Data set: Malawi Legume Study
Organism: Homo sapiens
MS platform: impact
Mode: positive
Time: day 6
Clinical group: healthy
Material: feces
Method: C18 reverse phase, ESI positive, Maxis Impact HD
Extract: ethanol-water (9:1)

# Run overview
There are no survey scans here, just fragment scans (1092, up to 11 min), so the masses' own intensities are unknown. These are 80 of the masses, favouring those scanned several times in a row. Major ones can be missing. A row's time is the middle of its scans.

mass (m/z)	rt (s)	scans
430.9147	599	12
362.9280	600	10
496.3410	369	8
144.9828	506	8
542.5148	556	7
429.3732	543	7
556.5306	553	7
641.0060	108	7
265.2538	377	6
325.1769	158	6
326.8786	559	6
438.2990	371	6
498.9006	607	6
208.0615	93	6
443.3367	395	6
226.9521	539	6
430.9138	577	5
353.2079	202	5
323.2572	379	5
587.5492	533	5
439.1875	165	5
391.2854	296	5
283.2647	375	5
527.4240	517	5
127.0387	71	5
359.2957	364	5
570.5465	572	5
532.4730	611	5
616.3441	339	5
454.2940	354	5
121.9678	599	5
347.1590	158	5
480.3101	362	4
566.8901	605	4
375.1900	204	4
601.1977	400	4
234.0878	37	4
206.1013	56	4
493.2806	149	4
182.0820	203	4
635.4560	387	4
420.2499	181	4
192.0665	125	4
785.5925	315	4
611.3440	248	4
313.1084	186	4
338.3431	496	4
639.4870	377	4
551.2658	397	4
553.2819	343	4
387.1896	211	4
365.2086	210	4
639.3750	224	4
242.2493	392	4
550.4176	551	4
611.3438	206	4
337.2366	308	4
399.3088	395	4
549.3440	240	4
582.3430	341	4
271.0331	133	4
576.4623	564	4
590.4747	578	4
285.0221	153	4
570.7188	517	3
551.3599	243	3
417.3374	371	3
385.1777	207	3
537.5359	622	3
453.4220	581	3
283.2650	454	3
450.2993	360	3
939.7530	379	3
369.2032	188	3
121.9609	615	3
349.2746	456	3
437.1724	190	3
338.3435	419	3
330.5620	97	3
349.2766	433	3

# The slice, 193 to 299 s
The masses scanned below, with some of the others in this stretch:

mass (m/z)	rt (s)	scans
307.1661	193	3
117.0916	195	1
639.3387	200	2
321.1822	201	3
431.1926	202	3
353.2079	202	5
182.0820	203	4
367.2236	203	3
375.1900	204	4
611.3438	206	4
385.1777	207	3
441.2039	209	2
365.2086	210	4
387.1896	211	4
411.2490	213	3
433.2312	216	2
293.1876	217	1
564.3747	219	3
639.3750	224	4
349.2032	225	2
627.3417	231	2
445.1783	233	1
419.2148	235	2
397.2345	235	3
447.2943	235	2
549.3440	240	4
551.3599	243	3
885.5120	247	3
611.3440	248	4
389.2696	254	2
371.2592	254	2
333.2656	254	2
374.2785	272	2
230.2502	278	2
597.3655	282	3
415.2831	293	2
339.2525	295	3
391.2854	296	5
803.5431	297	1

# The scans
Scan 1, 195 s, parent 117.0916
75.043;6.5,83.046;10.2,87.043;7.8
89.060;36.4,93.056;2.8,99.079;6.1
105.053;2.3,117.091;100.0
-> Ion C6H13O2+, likely [M+H]+ of C6H12O2; structure open. Confidence 0.93.
Chance of each structure for C6H12O2 [M+H]+: Ethyl isobutyrate, CCOC(=O)C(C)C (23%) | Methyl (R)-2-methylbutanoate, CCC(C)C(=O)OC (7%) | Methyl pentanoate, CCCCC(=O)OC (7%) | CCC(C)CC(=O)O (6%) | Butyl acetate, CCCCOC(C)=O (5%) | something else (52%)
Peak assignments: 117.091: C6H13O2+ precursor | 99.079: C6H11O+ (loss of H2O) | 89.060: C4H9O2+ (loss of C2H4) | 87.043: C4H7O2+ (loss of C2H6) | 75.043: C3H7O2+ (loss of C3H6)

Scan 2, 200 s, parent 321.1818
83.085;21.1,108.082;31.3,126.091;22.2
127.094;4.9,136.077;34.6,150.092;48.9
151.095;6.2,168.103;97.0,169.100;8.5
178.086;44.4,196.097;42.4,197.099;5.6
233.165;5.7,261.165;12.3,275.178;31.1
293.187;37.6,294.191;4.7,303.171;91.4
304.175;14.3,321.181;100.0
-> Ion formula C17H25N2O4+; adduct and structure open. Confidence 1.00.
Peak assignments: 321.181: C17H25N2O4+ precursor | 303.171: C17H23N2O3+ (loss of H2O) | 293.187: C16H25N2O3+ (loss of CO) | 233.165: C14H21N2O+ (loss of C3H4O3) | 196.097: C10H14NO3+ | 178.086: C10H12NO2+ | 169.100: C13H13+ | 168.103: C9H14NO2+ | 150.092: C9H12NO+ | 136.077: C8H10NO+ | 126.091: C7H12NO+ | 108.082: C7H10N+ | 83.085: C6H11+

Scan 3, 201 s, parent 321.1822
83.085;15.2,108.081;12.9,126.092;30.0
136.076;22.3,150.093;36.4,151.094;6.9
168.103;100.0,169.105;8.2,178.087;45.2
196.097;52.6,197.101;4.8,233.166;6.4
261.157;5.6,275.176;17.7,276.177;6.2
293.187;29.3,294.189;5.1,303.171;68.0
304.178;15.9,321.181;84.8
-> Ion C17H25N2O4+, likely [M+H]+ of C17H24N2O4; structure open. Confidence 0.91.
Peak assignments: 321.181: C17H25N2O4+ precursor | 303.171: C17H23N2O3+ (loss of H2O) | 293.187: C16H25N2O3+ (loss of CO) | 275.176: C16H23N2O2+ (loss of CH2O2) | 233.166: C14H21N2O+ (loss of C3H4O3) | 196.097: C10H14NO3+ | 178.087: C10H12NO2+ | 168.103: C9H14NO2+ | 150.093: C9H12NO+ | 136.076: C8H10NO+ | 126.092: C7H12NO+ | 108.081: C7H10N+ | 83.085: C6H11+

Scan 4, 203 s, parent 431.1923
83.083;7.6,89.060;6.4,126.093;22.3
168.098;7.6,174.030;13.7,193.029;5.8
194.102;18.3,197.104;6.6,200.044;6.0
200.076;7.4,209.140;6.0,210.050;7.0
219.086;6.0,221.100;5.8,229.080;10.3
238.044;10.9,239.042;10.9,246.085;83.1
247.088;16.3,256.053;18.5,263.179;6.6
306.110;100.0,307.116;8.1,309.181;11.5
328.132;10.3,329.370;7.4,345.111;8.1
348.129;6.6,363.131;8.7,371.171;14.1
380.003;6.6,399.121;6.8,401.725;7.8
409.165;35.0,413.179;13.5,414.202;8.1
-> Precursor loses C2H4O2 to 371.171. By mass alone: 89.060 C4H9O2+.

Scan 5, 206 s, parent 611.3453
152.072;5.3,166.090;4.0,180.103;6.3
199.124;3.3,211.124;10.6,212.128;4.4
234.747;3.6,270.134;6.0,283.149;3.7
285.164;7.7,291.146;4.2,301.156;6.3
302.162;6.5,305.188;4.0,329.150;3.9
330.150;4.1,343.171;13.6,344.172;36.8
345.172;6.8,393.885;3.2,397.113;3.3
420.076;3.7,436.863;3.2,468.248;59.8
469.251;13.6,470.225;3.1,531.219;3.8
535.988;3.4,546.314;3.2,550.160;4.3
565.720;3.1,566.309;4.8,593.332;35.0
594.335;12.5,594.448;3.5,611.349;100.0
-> Ion C33H47N4O7+, likely [M+H]+ of C33H46N4O7; structure open. Confidence 0.92. Likely class: Tetrapyrroles and derivatives.
Peak assignments: 611.349: C33H47N4O7+ precursor | 593.332: C33H45N4O6+ (loss of H2O) | 546.314: C29H44N3O7+ (loss of C4H3N) | 470.225: C25H32N3O6+ | 468.248: C26H34N3O5+ | 397.113: C19H17N4O6+ | 344.172: C16H26NO7+ | 343.171: C24H23O2+ | 330.150: C22H20NO2+ | 329.150: C18H21N2O4+ | 301.156: C17H21N2O3+ | 270.134: C13H20NO5+ | 211.124: C14H15N2+ | 199.124: C13H15N2+ | 180.103: C10H14NO2+

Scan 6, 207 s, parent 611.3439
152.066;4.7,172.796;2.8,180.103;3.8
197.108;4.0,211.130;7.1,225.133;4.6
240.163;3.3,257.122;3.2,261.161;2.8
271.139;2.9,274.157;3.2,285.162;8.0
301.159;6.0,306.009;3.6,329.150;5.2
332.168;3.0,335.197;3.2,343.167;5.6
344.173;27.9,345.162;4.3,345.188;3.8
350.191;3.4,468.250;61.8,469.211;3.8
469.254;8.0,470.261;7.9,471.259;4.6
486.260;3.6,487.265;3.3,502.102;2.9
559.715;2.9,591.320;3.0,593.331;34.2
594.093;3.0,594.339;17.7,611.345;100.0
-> Ion C33H47N4O7+, likely [M+H]+ of C33H46N4O7; structure open. Confidence 0.91. Likely class: Tetrapyrroles and derivatives.
Peak assignments: 611.345: C33H47N4O7+ precursor | 593.331: C33H45N4O6+ (loss of H2O) | 486.260: C26H36N3O6+ | 471.259: C25H35N4O5+ | 469.211: C24H29N4O6+ | 468.250: C26H34N3O5+ | 350.191: C14H28N3O7+ | 345.188: C17H29O7+ | 345.162: C22H21N2O2+ | 335.197: C18H27N2O4+ | 332.168: C15H26NO7+ | 329.150: C18H21N2O4+ | 301.159: C22H21O+ | 271.139: C11H19N4O4+ | 261.161: C15H21N2O2+ | 211.130: C7H19N2O5+ | 197.108: C13H13N2+ | 180.103: C10H14NO2+ | 152.066: C3H10N3O4+

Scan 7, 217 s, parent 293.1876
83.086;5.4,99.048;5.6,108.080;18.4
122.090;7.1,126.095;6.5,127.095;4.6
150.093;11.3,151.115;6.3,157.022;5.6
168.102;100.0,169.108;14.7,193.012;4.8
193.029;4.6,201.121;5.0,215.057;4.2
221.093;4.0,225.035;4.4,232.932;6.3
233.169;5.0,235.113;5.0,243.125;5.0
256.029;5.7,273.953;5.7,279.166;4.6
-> Ion C16H25N2O3+, likely [M+H]+ of C16H24N2O3; structure open. This scan alone may not settle the call. Confidence 0.74.
Peak assignments: 221.093: C11H13N2O3+ (loss of C5H12) | 168.102: C9H14NO2+ | 108.080: C7H10N+ | 83.086: C6H11+

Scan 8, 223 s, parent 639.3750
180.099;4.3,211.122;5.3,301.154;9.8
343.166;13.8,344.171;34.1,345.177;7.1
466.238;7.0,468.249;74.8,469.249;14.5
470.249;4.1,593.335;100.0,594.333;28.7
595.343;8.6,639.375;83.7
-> Ion C35H51N4O7+, likely [M+H]+ of C35H50N4O7; structure open. Confidence 0.90.
Peak assignments: 639.375: C35H51N4O7+ precursor | 593.335: C33H45N4O6+ (loss of C2H6O) | 468.249: C26H34N3O5+ | 344.171: C16H26NO7+ | 343.166: C19H23N2O4+ | 301.154: C17H21N2O3+ | 211.122: C14H15N2+

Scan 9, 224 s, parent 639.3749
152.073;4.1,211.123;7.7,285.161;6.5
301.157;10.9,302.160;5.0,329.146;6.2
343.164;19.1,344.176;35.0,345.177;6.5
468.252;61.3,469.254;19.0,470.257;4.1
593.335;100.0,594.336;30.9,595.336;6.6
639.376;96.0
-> Ion C35H51N4O7+, likely [M+H]+ of C35H50N4O7; structure open. Confidence 0.90. Likely class: Tetrapyrroles and derivatives.
Peak assignments: 639.376: C35H51N4O7+ precursor | 595.336: C34H47N2O7+ (loss of CH4N2) | 593.335: C33H45N4O6+ (loss of C2H6O) | 468.252: C26H34N3O5+ | 344.176: C22H22N3O+ | 343.164: C19H23N2O4+ | 329.146: C13H21N4O6+ | 285.161: C17H21N2O2+ | 211.123: C14H15N2+

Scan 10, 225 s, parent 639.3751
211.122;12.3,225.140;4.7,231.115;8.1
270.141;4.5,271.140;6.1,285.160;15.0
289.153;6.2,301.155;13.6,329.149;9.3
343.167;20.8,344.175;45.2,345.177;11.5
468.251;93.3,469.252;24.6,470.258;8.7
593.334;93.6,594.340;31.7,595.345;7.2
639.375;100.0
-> Ion C35H51N4O7+, likely [M+H]+ of C35H50N4O7; structure open. Confidence 0.90. Likely class: Tetrapyrroles and derivatives.
Peak assignments: 593.334: C33H45N4O6+ (loss of C2H6O) | 468.251: C26H34N3O5+ | 344.175: C22H22N3O+ | 329.149: C18H21N2O4+ | 301.155: C17H21N2O3+ | 285.160: C17H21N2O2+ | 271.140: C11H19N4O4+ | 231.115: C18H15+ | 225.140: C15H17N2+ | 211.122: C14H15N2+

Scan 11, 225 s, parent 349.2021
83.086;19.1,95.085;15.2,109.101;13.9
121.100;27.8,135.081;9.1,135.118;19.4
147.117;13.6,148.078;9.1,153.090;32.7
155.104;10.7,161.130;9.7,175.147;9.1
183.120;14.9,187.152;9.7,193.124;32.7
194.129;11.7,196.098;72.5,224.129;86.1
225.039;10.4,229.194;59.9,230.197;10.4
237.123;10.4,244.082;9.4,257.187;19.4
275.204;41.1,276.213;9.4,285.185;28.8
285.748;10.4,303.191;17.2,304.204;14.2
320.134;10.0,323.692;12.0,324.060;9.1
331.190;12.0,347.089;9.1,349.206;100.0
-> Precursor loses H2O to 331.190, CH2O2 + H2O to 285.185. By mass alone: 147.117 C11H15+, 135.118 C10H15+, 109.101 C8H13+, 83.086 C6H11+.

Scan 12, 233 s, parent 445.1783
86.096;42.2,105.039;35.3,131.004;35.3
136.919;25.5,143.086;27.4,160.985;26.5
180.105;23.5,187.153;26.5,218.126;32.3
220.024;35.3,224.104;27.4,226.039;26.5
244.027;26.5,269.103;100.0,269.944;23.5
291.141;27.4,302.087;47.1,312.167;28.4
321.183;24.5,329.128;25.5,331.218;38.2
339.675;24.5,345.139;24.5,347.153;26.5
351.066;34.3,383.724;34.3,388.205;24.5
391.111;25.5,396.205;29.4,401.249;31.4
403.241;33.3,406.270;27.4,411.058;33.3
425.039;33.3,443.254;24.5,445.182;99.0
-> By mass alone: 143.086 C11H11+, 86.096 C5H12N+. Often a marker: 86.096 (leucine or isoleucine immonium); isomers are possible.

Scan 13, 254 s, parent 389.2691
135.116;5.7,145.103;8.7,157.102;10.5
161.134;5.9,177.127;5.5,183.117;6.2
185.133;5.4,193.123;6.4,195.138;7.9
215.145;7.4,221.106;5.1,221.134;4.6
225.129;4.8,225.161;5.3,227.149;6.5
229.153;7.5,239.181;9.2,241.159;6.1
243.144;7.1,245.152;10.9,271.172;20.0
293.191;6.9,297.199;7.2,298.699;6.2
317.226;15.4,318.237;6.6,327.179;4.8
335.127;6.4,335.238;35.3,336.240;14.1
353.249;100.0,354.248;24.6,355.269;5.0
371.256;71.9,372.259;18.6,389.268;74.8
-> Ion formula C24H37O4+; adduct and structure open. Confidence 1.00. Likely class: Steroids and steroid derivatives.
Peak assignments: 389.268: C24H37O4+ precursor | 371.256: C24H35O3+ (loss of H2O) | 353.249: C24H33O2+ (loss of 2 H2O) | 335.238: C24H31O+ (loss of 3 H2O) | 317.226: C24H29+ | 293.191: C21H25O+ | 271.172: C18H23O2+ | 245.152: C16H21O2+ | 241.159: C17H21O+ | 239.181: C18H23+ | 195.138: C12H19O2+ | 193.123: C12H17O2+ | 185.133: C14H17+ | 183.117: C14H15+ | 177.127: C12H17O+ | 161.134: C12H17+ | 157.102: C12H13+ | 135.116: C10H15+

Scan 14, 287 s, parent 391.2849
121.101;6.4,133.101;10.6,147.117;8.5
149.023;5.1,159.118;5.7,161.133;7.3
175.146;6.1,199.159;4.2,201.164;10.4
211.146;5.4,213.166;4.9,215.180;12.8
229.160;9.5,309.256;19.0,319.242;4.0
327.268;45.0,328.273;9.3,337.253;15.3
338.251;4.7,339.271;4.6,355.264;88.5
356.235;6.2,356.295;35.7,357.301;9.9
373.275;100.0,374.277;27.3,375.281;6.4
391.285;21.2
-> C24H38O4, [M+H]+: 12-Ketolithocholic acid or an isomer (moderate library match). CC(CCC(=O)O)C1CCC2C3CCC4CC(O)CCC4(C)C3CC(=O)C12C.
Peak assignments: 373.275: C24H37O3+ (loss of H2O) | 355.264: C24H35O2+ (loss of 2 H2O) | 337.253: C24H33O+ (loss of 3 H2O) | 327.268: C23H35O+ (loss of CH2O2 + H2O) | 319.242: C24H31+ | 309.256: C23H33+ | 229.160: C16H21O+ | 215.180: C16H23+ | 201.164: C15H21+ | 161.133: C12H17+ | 159.118: C12H15+ | 149.023: C8H5O3+ | 147.117: C11H15+ | 133.101: C10H13+ | 121.101: C9H13+

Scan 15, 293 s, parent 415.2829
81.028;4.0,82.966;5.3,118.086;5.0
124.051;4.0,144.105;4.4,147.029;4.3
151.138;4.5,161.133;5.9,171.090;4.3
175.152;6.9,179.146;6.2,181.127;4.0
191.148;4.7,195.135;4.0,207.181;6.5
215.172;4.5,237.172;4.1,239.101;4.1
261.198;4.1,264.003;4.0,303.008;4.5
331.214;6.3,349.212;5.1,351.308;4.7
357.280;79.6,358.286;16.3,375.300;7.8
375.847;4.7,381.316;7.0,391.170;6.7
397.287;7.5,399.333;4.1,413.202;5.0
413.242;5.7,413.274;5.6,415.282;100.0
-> Ion formula C24H40NaO4+; adduct and structure open. Confidence 0.98. Likely class: Steroids and steroid derivatives.
Chance of each structure for C24H40O4 [M+Na]+: Deoxycholic acid, CC(CCC(=O)O)C1CCC2C3CCC4CC(O)CCC4(C)C3CC(O)C12C (10%) | ChenoDeoxyCholic acid, CC(CCC(=O)O)C1CCC2C3C(O)CC4CC(O)CCC4(C)C3CCC12C (8%) | Hyodeoxycholic acid, CC(CCC(=O)O)C1CCC2C3CC(O)C4CC(O)CCC4(C)C3CCC12C (5%) | something else (77%)
Peak assignments: 415.282: C24H40NaO4+ precursor | 357.280: C24H37O2+ | 195.135: C10H20NaO2+ | 161.133: C12H17+

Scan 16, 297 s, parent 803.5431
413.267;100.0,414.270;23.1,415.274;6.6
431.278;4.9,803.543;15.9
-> Comes out with scan 14, and the two masses fit one molecule, C24H38O4, as [M+H]+ there and [2M+Na]+ here. So this ion is probably C48H76NaO8+.

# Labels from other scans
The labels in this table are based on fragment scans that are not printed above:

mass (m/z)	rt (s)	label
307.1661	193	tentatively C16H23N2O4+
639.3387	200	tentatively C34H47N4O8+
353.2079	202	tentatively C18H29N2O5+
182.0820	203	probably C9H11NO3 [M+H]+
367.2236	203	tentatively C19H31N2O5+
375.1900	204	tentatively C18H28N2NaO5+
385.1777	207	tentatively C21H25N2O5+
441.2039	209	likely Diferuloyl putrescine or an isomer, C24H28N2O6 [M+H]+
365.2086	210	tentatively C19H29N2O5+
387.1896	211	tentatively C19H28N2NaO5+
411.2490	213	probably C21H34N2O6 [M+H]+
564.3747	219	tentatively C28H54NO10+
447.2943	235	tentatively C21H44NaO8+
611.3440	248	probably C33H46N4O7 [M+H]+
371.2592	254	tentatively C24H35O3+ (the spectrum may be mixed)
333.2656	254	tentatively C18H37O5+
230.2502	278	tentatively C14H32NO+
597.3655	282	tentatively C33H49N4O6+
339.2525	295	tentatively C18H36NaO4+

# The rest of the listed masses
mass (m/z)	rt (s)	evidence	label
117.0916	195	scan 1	probably C6H12O2 [M+H]+
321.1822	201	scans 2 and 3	probably C17H24N2O4 [M+H]+
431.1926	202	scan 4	unknown
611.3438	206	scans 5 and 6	probably C33H46N4O7 [M+H]+
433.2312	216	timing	probably [M+Na]+ of the molecule that gives 411.2490 (C21H34N2O6)
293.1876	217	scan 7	probably C16H24N2O3 [M+H]+
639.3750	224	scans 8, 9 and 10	probably C35H50N4O7 [M+H]+
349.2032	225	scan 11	unknown
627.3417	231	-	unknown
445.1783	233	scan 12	unknown
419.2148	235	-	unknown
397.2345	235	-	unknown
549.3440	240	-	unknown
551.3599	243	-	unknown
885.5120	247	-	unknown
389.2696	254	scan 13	C24H37O4+
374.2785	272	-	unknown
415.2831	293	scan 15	C24H40NaO4+
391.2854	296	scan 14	tentatively 12-Ketolithocholic acid or an isomer, C24H38O4 [M+H]+
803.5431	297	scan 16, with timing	probably [2M+Na]+ of the molecule that gives 391.2854 (tentatively 12-Ketolithocholic acid or an isomer)

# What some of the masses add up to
- At 213 s, 2 masses probably come from one molecule, C21H34N2O6: 411.2490 [M+H]+ and 433.2312 [M+Na]+.
- At 296 s, 2 masses probably come from one molecule, tentatively 12-Ketolithocholic acid or an isomer (C24H38O4): 391.2854 [M+H]+ and 803.5431 [2M+Na]+.